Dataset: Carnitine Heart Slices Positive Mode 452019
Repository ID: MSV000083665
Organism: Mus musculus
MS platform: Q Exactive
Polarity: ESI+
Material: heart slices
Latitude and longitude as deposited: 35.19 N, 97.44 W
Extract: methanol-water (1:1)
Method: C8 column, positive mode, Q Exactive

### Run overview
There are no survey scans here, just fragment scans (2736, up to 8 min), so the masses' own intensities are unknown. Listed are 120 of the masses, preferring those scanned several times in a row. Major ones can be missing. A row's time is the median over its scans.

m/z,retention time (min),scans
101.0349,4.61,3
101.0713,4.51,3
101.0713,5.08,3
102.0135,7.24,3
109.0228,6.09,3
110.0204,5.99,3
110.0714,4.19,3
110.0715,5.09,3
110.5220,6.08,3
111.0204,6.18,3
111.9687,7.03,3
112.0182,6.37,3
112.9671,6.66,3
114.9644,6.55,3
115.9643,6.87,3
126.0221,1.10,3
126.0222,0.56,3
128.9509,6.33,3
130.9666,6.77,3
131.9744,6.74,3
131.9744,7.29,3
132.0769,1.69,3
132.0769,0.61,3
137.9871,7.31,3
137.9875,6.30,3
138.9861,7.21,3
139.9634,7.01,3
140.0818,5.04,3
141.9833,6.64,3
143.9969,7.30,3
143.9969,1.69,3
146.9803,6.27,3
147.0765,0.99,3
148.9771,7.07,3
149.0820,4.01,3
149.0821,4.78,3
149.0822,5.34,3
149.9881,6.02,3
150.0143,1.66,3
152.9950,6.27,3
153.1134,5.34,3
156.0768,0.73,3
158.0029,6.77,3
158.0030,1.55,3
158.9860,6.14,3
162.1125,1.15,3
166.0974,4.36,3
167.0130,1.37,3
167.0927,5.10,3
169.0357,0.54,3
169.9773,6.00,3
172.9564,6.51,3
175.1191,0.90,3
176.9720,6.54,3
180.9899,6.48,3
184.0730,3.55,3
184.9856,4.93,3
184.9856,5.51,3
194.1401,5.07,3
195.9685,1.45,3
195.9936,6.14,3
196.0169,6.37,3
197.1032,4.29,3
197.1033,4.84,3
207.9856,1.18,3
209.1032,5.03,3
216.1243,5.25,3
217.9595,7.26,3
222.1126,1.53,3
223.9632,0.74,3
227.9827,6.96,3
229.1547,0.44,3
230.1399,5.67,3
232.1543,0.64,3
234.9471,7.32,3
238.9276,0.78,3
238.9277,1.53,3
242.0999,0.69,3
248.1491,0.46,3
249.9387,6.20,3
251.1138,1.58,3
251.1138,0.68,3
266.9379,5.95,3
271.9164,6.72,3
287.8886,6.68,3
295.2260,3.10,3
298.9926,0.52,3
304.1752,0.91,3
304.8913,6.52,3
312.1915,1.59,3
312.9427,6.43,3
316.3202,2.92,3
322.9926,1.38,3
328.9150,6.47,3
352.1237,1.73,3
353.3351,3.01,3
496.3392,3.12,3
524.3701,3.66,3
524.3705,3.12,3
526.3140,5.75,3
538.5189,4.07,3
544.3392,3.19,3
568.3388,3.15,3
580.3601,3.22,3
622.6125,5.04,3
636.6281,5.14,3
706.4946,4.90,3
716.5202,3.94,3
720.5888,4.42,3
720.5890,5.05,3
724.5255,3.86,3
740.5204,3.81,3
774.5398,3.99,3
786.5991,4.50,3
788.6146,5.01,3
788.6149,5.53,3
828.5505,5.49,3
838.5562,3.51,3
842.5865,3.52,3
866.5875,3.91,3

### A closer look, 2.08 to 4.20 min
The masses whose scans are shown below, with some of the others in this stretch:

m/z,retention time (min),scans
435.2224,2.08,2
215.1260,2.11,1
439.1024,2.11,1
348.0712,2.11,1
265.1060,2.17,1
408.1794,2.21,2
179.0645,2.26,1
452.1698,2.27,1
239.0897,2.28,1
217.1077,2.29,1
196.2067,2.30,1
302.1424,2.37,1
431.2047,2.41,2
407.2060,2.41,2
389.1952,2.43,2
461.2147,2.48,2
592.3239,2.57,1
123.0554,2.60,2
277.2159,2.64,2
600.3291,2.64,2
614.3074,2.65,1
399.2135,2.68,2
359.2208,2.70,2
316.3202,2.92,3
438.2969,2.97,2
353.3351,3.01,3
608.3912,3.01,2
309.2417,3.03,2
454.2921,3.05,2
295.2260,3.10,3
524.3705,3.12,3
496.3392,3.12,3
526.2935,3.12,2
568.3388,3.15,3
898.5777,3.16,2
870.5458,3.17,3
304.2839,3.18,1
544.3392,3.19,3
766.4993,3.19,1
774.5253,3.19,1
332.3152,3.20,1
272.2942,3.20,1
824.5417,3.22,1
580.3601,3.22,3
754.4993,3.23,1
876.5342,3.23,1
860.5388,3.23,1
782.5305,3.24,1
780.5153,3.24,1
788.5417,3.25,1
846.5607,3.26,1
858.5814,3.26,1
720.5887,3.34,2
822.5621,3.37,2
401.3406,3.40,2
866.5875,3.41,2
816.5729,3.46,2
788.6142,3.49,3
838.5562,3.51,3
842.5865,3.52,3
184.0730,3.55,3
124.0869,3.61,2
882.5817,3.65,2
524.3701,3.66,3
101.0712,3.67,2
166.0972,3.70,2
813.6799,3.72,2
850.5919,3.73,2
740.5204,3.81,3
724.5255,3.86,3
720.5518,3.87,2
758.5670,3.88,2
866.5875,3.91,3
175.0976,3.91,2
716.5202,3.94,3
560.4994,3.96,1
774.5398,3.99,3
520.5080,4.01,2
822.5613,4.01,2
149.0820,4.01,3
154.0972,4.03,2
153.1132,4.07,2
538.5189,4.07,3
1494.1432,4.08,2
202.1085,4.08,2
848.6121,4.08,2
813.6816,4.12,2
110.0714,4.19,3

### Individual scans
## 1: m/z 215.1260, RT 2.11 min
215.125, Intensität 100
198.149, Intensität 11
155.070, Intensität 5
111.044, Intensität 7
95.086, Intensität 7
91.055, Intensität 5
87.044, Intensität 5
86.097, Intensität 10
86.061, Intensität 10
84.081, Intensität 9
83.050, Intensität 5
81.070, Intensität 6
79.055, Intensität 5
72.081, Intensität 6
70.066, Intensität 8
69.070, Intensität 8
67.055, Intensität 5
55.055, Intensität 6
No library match. No formula scored well. Fragments with one fitting formula: 86.097 C5H12N+, 84.081 C5H10N+, 72.081 C4H10N+, 70.066 C4H8N+.

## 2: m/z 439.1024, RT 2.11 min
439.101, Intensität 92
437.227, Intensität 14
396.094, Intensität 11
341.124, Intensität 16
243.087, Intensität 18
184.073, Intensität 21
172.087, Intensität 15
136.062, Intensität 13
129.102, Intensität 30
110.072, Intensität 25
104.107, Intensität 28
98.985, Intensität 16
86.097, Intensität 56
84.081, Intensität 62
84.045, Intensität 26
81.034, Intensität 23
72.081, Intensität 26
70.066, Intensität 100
Best ion formula, uncertain: C17H20N4O8P+. Estimated probability 0.62.
Structure candidates for C17H19N4O8P [M+H]+, most likely first: Cc1cc2nc3c(O)nc(=O)nc-3n(CC(O)C(O)C3COP(=O)(O)O3)c2cc1C: 0.48 | something else: 0.52
Assigned peaks: 70.066 C4H8N+ | 72.081 C4H10N+ | 81.034 C5H5O+ | 84.045 C4H6NO+ | 84.081 C5H10N+ | 86.097 C5H12N+ | 98.985 H4O4P+ | 104.107 C5H14NO+ | 110.072 C5H8N3+ | 129.102 C6H13N2O+ | 136.062 C4H10NO4+ | 172.087 C10H10N3+ | 341.124 C17H17N4O4+ (loss of H3PO4) | 439.101 C17H20N4O8P+ precursor

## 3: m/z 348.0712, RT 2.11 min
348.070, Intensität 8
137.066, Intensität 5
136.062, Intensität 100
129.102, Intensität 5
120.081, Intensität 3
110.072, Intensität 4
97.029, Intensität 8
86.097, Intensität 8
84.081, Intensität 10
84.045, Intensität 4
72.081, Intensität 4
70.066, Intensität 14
Likely adenosine 5'-monophosphate, Nc1ncnc2c1ncn2C1OC(COP(=O)(O)O)C(O)C1O (C10H14N5O7P, [M+H]+). Estimated probability 0.78. Class: Purine nucleotides.
Structure candidates for C10H14N5O7P [M+H]+, most likely first: adenosine 5'-monophosphate, Nc1ncnc2c1ncn2C1OC(COP(=O)(O)O)C(O)C1O: 0.78 | 2'-Adenylic acid, Nc1ncnc2c1ncn2C1OC(CO)C(O)C1OP(=O)(O)O: 0.03 | something else: 0.19
Assigned peaks: 70.066 C4H8N+ | 72.081 C4H10N+ | 84.081 C5H10N+ | 86.097 C5H12N+ | 97.029 C5H5O2+ | 110.072 C5H8N3+ | 129.102 C6H13N2O+ | 348.070 C10H15N5O7P+ precursor

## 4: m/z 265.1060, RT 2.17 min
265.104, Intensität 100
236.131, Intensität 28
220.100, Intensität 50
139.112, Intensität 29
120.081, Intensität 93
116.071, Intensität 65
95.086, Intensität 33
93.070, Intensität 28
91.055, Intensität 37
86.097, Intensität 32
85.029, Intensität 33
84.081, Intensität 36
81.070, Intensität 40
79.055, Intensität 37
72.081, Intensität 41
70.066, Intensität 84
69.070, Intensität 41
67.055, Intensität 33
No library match. No formula scored well. Fragments with one fitting formula: 120.081 C8H10N+, 116.071 C5H10NO2+, 95.086 C7H11+, 93.070 C7H9+, 91.055 C7H7+, 86.097 C5H12N+, 85.029 C4H5O2+, 84.081 C5H10N+, 81.070 C6H9+, 79.055 C6H7+, 72.081 C4H10N+, 70.066 C4H8N+, 69.070 C5H9+, 67.055 C5H7+.

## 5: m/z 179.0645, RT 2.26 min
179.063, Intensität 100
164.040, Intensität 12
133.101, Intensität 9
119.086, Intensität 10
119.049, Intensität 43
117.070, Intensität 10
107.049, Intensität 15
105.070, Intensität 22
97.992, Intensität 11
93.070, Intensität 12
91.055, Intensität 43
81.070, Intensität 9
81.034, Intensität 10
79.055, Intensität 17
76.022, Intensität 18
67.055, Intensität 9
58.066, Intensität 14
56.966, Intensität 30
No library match. No formula scored well. Fragments with one fitting formula: 119.086 C9H11+, 117.070 C9H9+, 105.070 C8H9+, 93.070 C7H9+, 91.055 C7H7+, 79.055 C6H7+, 67.055 C5H7+.

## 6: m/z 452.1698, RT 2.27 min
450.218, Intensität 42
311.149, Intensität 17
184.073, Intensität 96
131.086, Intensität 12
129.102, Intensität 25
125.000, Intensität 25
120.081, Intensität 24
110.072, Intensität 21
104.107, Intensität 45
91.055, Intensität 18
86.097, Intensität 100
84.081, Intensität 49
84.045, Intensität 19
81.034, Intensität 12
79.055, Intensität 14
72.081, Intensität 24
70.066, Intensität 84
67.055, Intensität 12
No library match. No formula scored well. Fragments with one fitting formula: 131.086 C10H11+, 120.081 C8H10N+, 110.072 C5H8N3+, 104.107 C5H14NO+, 91.055 C7H7+, 86.097 C5H12N+, 84.081 C5H10N+, 84.045 C4H6NO+, 81.034 C5H5O+, 79.055 C6H7+, 72.081 C4H10N+, 70.066 C4H8N+, 67.055 C5H7+.

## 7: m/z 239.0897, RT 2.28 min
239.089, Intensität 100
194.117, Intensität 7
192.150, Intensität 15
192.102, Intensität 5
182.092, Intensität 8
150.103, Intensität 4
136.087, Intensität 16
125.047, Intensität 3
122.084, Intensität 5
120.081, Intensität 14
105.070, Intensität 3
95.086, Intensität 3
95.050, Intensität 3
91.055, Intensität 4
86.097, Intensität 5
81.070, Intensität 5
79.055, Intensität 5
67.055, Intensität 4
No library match. No formula scored well. Fragments with one fitting formula: 136.087 C7H10N3+, 120.081 C8H10N+, 105.070 C8H9+, 95.086 C7H11+, 95.050 C6H7O+, 86.097 C5H12N+, 81.070 C6H9+, 79.055 C6H7+, 67.055 C5H7+.

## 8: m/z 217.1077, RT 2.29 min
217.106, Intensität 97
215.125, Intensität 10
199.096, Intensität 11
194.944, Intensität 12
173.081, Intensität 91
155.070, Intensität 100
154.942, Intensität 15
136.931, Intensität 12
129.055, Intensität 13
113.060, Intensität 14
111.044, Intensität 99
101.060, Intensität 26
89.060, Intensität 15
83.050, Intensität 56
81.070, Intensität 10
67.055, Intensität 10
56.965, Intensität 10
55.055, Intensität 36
Tentatively Lactone G (AA-DEG), O=C1CCCCC(=O)OCCOCCO1 or a related isomer (C10H16O5, [M+H]+). Estimated probability 0.51.
Structure candidates, most likely first: Lactone G (AA-DEG), O=C1CCCCC(=O)OCCOCCO1 as [M+H]+: 0.30 | bis(2-hydroxyethyl) hexanedioate, O=C(CCCCC(=O)OCCO)OCCO as [M+H-H2O]+: 0.21 | something else: 0.49
Assigned peaks: 55.055 C4H7+ | 67.055 C5H7+ | 81.070 C6H9+ | 83.050 C5H7O+ | 89.060 C4H9O2+ | 101.060 C5H9O2+ | 111.044 C6H7O2+ | 113.060 C6H9O2+ | 129.055 C6H9O3+ (loss of C4H8O2) | 155.070 C8H11O3+ (loss of C2H6O2) | 173.081 C8H13O4+ (loss of C2H4O) | 199.096 C10H15O4+ (loss of H2O) | 217.106 C10H17O5+ precursor

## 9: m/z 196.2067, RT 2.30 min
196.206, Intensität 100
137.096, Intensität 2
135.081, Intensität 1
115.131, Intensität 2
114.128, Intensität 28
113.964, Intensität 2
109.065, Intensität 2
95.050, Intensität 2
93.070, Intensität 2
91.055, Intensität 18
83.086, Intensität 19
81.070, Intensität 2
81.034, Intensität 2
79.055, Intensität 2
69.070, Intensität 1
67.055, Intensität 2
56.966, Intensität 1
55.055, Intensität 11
Ion C13H26N+, likely [M+H]+ of C13H25N; structure open. Estimated probability 0.81.
Structure candidates for C13H25N [M+H]+, most likely first: N,N-Dicyclohexylmethylamine, CN(C1CCCCC1)C1CCCCC1: 0.15 | something else: 0.85
Assigned peaks: 55.055 C4H7+ | 67.055 C5H7+ | 69.070 C5H9+ | 79.055 C6H7+ | 81.070 C6H9+ | 83.086 C6H11+ | 93.070 C7H9+ | 114.128 C7H16N+ (loss of C6H10) | 196.206 C13H26N+ precursor

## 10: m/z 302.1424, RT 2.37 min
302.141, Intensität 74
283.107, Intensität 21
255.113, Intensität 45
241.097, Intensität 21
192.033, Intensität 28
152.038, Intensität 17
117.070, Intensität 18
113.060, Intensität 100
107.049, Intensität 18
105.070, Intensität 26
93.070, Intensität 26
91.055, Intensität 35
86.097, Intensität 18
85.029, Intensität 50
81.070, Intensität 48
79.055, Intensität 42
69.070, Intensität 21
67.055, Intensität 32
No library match. Formula candidates: C14H24NO4S+ 0.14. Fragments with one fitting formula: 117.070 C9H9+, 113.060 C6H9O2+, 105.070 C8H9+, 93.070 C7H9+, 91.055 C7H7+, 86.097 C5H12N+, 85.029 C4H5O2+, 81.070 C6H9+, 79.055 C6H7+, 69.070 C5H9+, 67.055 C5H7+.

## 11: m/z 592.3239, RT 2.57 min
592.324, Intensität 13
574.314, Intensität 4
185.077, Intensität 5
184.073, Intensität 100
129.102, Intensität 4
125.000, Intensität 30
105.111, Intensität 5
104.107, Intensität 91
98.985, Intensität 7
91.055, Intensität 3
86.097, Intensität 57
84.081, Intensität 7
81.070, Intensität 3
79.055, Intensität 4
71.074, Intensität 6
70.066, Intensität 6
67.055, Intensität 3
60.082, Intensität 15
Tentatively 2-(prostaglandin H2)-glycero-3-phosphocholine, CCCCCC(O)C=CC1C2CC(OO2)C1CC=CCCCC(=O)OC(CO)COP(=O)([O-])OCC[N+](C)(C)C or a related isomer (C28H50NO10P, [M+H]+). Estimated probability 0.52. Class: Fatty Acyls.
Structure candidates for C28H50NO10P [M+H]+, most likely first: 2-(prostaglandin H2)-glycero-3-phosphocholine, CCCCCC(O)C=CC1C2CC(OO2)C1CC=CCCCC(=O)OC(CO)COP(=O)([O-])OCC[N+](C)(C)C: 0.17 | 2-(prostaglandin E2)-glycero-3-phosphocholine, CCCCCC(O)C=CC1C(O)CC(=O)C1CC=CCCCC(=O)OC(CO)COP(=O)([O-])OCC[N+](C)(C)C: 0.12 | something else: 0.71
Assigned peaks: 60.082 C3H10N+ | 70.066 C4H8N+ | 84.081 C5H10N+ | 86.097 C5H12N+ | 98.985 H4O4P+ | 104.107 C5H14NO+ | 125.000 C2H6O4P+ | 184.073 C5H15NO4P+ | 592.324 C28H51NO10P+ precursor

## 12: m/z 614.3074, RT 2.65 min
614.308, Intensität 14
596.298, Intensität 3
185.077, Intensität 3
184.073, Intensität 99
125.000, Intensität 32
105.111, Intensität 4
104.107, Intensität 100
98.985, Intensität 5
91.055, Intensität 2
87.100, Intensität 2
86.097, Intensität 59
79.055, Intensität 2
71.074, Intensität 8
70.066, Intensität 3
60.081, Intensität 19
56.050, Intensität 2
Elutes with scan 11, and the two masses fit one molecule, C28H50NO10P, as [M+H]+ there and [M+Na]+ here. Going by this scan only: Best ion formula, uncertain: C30H49NO10P+. Estimated probability 0.90. Class: Glycerophospholipids.
Assigned peaks: 60.081 C3H10N+ | 86.097 C5H12N+ | 98.985 H4O4P+ | 104.107 C5H14NO+ | 125.000 C2H6O4P+ | 184.073 C5H15NO4P+ | 614.308 C30H49NO10P+ precursor

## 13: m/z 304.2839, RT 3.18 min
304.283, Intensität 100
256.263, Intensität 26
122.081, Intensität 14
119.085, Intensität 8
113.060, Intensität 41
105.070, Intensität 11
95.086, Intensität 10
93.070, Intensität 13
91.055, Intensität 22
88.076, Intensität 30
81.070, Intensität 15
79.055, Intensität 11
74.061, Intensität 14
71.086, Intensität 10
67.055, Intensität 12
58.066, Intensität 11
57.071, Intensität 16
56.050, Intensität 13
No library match. Formula candidates: C17H38NO3+ 0.85. Assuming C17H38NO3+: fragment formulas: 256.263 C16H34NO+, 122.081 C4H12NO3+, 119.085 C9H11+, 113.060 C6H9O2+, 105.070 C8H9+, 95.086 C7H11+, 93.070 C7H9+, 91.055 C7H7+, 88.076 C4H10NO+, 81.070 C6H9+, 79.055 C6H7+, 74.061 C3H8NO+, 71.086 C5H11+, 67.055 C5H7+, 58.066 C3H8N+, 57.071 C4H9+, 56.050 C3H6N+.

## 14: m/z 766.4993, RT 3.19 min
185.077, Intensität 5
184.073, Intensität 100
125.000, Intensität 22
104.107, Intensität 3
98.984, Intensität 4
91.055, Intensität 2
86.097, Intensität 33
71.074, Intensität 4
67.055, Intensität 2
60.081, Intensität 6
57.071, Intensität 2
Tentatively the lipid PC 34:6;O (C42H72NO9P, [M+H]+). Estimated probability 0.67.
Assigned peaks: 60.081 C3H10N+ | 86.097 C5H12N+ | 125.000 C2H6O4P+ | 184.073 C5H15NO4P+

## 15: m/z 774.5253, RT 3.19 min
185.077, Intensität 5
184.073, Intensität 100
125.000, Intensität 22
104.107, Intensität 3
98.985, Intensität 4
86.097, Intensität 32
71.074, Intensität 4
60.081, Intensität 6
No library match. No formula scored well. Fragments with one fitting formula: 86.097 C5H12N+, 60.081 C3H10N+.

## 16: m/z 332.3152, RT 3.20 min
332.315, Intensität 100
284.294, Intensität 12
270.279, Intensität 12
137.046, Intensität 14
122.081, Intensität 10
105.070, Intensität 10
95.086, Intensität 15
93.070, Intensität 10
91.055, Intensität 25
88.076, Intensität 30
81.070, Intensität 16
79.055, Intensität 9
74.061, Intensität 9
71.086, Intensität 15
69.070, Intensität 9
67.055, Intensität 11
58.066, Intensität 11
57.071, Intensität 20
Best ion formula, uncertain: C19H42NO3+. The call may need more than this one scan. Estimated probability 0.73.
Assigned peaks: 57.071 C4H9+ | 58.066 C3H8N+ | 67.055 C5H7+ | 69.070 C5H9+ | 71.086 C5H11+ | 74.061 C3H8NO+ | 79.055 C6H7+ | 81.070 C6H9+ | 88.076 C4H10NO+ | 91.055 C7H7+ | 93.070 C7H9+ | 95.086 C7H11+ | 105.070 C8H9+ | 122.081 C4H12NO3+ | 270.279 C17H36NO+ (loss of C2H6O2) | 284.294 C18H38NO+ (loss of CH4O2) | 332.315 C19H42NO3+ precursor

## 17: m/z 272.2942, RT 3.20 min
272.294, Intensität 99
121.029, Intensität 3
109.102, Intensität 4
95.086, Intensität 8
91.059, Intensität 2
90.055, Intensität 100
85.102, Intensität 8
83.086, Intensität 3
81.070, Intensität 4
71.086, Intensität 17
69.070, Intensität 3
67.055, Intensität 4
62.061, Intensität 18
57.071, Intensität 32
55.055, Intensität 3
Best ion formula, uncertain: C17H38NO+.

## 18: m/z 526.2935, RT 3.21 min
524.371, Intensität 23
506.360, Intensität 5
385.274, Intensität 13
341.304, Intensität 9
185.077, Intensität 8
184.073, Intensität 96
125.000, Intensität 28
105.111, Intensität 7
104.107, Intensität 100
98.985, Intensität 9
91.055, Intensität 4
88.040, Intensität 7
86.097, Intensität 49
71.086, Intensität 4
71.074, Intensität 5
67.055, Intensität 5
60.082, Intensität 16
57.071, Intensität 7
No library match. Formula candidates: C27H45NO7P+ 0.29. Fragments with one fitting formula: 104.107 C5H14NO+, 88.040 C3H6NO2+, 86.097 C5H12N+, 60.082 C3H10N+, 57.071 C4H9+.

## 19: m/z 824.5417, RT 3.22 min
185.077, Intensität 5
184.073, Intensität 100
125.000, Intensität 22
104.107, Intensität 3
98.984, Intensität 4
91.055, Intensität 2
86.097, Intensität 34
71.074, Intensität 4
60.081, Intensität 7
Best ion formula, uncertain: C45H79NO10P+.
Assigned peaks: 60.081 C3H10N+ | 86.097 C5H12N+ | 125.000 C2H6O4P+ | 184.073 C5H15NO4P+

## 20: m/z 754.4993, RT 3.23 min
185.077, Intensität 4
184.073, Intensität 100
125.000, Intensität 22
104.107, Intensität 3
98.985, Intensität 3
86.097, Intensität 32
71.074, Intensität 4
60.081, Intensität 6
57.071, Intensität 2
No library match. Formula candidates: C41H73NO9P+ 0.55. If right, neutral C41H72NO9P, [M+H]+. Assuming C41H73NO9P+: assigned product ions: 184.073 C5H15NO4P+, 125.000 C2H6O4P+, 86.097 C5H12N+, 60.081 C3H10N+.

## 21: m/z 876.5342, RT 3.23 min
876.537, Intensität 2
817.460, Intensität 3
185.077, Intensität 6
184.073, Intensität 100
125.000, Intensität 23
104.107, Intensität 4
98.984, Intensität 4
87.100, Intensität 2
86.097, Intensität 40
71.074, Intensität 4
Best ion formula, uncertain: C46H80NNaO11P+. This ion alone may not settle the call. Estimated probability 0.66.
Assigned peaks: 86.097 C5H12N+ | 876.537 C46H80NNaO11P+ precursor

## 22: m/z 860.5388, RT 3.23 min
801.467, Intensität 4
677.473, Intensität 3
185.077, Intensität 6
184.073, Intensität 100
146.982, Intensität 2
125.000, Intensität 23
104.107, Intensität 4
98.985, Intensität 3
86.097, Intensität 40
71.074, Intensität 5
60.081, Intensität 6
Best ion formula, uncertain: C46H80NNaO10P+. This ion alone may not settle the call. Estimated probability 0.71.
Assigned peaks: 60.081 C3H10N+ | 86.097 C5H12N+ | 801.467 C43H71NaO10P+ (loss of C3H9N)

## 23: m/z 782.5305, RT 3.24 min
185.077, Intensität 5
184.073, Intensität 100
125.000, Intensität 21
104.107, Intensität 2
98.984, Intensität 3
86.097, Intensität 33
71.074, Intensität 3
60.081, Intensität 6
Best ion formula, uncertain: C43H77NO9P+.
Assigned peaks: 60.081 C3H10N+ | 86.097 C5H12N+ | 125.000 C2H6O4P+ | 184.073 C5H15NO4P+

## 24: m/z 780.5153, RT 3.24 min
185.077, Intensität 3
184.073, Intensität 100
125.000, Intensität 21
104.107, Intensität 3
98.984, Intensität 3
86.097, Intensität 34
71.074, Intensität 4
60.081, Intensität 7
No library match. No formula scored well. Fragments with one fitting formula: 86.097 C5H12N+, 60.081 C3H10N+.

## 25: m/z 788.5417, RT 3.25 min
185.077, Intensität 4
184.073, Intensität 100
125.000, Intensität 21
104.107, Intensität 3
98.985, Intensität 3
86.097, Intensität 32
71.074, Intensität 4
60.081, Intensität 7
Likely the lipid PS 36:2 (C42H78NO10P, [M+H]+). Estimated probability 0.85.
Assigned peaks: 60.081 C3H10N+ | 86.097 C5H12N+ | 125.000 C2H6O4P+ | 184.073 C5H15NO4P+

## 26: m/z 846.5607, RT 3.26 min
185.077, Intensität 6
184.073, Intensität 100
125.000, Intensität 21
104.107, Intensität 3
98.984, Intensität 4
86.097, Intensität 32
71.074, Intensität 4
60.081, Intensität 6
Tentatively the lipid PC 40:7;O2 (C48H82NO10P, [M+H-H2O]+). Estimated probability 0.67.
Assigned peaks: 60.081 C3H10N+ | 86.097 C5H12N+ | 125.000 C2H6O4P+ | 184.073 C5H15NO4P+

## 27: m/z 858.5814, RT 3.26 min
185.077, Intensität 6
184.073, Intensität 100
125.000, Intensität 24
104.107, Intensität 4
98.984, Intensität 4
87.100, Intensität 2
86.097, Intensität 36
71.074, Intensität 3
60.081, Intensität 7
Best ion formula, uncertain: C46H85NO11P+. Estimated probability 0.80. Class: Glycerophospholipids.
Assigned peaks: 60.081 C3H10N+ | 86.097 C5H12N+ | 125.000 C2H6O4P+ | 184.073 C5H15NO4P+

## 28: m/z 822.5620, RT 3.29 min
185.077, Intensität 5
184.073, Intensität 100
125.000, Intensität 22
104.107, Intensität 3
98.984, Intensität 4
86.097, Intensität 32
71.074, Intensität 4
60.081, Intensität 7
Best ion formula, uncertain: C44H82NNaO9P+. Estimated probability 0.84. Class: Glycerophospholipids. This ion alone may not settle the call.
Assigned peaks: 60.081 C3H10N+ | 86.097 C5H12N+

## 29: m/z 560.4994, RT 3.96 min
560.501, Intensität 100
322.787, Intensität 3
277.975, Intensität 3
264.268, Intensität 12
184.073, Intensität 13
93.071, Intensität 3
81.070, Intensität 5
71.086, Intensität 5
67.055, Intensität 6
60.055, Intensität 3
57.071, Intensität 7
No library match. No formula scored well. Fragments with one fitting formula: 93.071 C7H9+, 81.070 C6H9+, 71.086 C5H11+, 67.055 C5H7+, 57.071 C4H9+.

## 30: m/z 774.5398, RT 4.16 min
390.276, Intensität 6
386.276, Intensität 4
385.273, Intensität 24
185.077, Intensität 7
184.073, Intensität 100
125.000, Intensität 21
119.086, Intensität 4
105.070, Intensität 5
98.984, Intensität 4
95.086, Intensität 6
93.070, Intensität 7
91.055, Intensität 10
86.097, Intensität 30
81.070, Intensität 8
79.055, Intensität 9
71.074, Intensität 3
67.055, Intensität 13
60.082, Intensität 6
Best ion formula, uncertain: C45H77NO7P+. A better scan would help confirm this. Estimated probability 0.88.
Assigned peaks: 60.082 C3H10N+ | 67.055 C5H7+ | 79.055 C6H7+ | 81.070 C6H9+ | 86.097 C5H12N+ | 91.055 C7H7+ | 93.070 C7H9+ | 95.086 C7H11+ | 105.070 C8H9+ | 125.000 C2H6O4P+ | 184.073 C5H15NO4P+ | 390.276 C20H41NO4P+

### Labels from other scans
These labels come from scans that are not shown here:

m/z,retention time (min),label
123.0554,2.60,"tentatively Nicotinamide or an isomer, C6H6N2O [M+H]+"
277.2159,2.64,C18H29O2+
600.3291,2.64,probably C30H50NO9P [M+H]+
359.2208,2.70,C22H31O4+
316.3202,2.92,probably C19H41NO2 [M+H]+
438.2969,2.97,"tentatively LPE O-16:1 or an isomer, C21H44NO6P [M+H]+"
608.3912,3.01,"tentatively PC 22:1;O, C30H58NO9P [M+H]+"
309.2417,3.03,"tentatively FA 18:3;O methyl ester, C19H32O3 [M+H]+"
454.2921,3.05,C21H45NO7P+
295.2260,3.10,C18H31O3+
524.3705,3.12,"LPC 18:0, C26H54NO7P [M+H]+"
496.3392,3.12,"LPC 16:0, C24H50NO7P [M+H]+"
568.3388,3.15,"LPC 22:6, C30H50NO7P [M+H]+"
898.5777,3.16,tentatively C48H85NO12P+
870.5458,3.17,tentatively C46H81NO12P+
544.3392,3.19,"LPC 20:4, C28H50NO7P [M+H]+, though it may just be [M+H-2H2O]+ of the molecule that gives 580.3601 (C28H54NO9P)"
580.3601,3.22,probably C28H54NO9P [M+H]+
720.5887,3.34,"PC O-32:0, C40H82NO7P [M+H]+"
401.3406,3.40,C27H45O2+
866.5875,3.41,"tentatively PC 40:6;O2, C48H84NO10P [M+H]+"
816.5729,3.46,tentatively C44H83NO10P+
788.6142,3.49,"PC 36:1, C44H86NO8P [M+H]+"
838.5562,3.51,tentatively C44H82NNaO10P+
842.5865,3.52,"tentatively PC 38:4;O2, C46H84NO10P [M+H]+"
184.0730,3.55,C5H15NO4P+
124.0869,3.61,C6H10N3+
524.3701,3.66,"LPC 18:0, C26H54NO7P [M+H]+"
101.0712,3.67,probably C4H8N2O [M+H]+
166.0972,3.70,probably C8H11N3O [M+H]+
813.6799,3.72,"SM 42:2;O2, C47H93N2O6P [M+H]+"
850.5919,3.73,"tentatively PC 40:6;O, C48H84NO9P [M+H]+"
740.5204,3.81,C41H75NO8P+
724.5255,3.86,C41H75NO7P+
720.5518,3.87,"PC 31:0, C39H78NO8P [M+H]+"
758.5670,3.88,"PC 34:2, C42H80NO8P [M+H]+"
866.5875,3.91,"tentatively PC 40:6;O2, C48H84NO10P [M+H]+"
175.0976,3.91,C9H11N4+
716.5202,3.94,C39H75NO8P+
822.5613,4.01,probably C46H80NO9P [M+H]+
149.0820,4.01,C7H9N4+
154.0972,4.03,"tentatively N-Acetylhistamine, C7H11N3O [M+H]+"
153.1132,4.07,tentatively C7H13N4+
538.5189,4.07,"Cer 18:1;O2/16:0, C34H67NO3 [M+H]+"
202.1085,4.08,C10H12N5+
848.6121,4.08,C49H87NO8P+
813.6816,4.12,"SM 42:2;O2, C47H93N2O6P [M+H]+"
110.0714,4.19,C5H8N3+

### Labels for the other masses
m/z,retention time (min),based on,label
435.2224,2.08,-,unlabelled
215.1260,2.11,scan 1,unlabelled
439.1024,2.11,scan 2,tentatively C17H20N4O8P+
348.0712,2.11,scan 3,"likely adenosine 5'-monophosphate, C10H14N5O7P [M+H]+"
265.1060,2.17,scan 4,unlabelled
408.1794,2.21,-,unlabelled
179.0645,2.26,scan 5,unlabelled
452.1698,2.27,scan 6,unlabelled
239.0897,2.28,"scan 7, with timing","probably [M+Na]+ of the molecule that gives 217.1077 (tentatively Lactone G (AA-DEG) or an isomer), usually a lab contaminant"
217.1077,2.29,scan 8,"tentatively Lactone G (AA-DEG) or an isomer, C10H16O5 [M+H]+, usually a lab contaminant"
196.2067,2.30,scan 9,probably C13H25N [M+H]+
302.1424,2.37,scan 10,unlabelled
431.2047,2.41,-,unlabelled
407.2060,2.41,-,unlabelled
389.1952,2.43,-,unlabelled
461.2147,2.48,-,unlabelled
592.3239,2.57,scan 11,"tentatively 2-(prostaglandin H2)-glycero-3-phosphocholine or an isomer, C28H50NO10P [M+H]+"
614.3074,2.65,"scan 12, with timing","tentatively C30H49NO10P+, though it may just be [M+Na]+ of the molecule that gives 592.3239 (C28H50NO10P)"
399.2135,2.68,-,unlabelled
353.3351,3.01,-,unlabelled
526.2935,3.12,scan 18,unlabelled
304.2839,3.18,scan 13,unlabelled
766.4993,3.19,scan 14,"tentatively PC 34:6;O, C42H72NO9P [M+H]+"
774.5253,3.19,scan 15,unlabelled
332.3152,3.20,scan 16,tentatively C19H42NO3+
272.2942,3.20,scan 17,tentatively C17H38NO+
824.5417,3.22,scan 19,tentatively C45H79NO10P+
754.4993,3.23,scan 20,unlabelled
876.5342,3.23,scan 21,tentatively C46H80NNaO11P+
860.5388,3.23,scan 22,tentatively C46H80NNaO10P+
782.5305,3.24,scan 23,tentatively C43H77NO9P+
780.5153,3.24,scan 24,unlabelled
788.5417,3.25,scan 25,"likely PS 36:2, C42H78NO10P [M+H]+"
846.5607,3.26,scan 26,"tentatively PC 40:7;O2, C48H82NO10P [M+H-H2O]+"
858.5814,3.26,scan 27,tentatively C46H85NO11P+
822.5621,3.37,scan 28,tentatively C44H82NNaO9P+
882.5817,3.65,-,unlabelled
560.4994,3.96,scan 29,unlabelled
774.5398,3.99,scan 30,tentatively C45H77NO7P+
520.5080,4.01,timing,probably [M+H-H2O]+ of the molecule that gives 538.5189 (Cer 18:1;O2/16:0)
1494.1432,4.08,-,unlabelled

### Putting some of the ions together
- At 2.29 min, 2 masses probably come from one molecule, tentatively Lactone G (AA-DEG) or an isomer (C10H16O5), usually a lab contaminant: 217.1077 [M+H]+ and 239.0897 [M+Na]+.
- At 4.07 min, 2 masses probably come from one molecule, Cer 18:1;O2/16:0 (C34H67NO3): 538.5189 [M+H]+ and 520.5080 [M+H-H2O]+.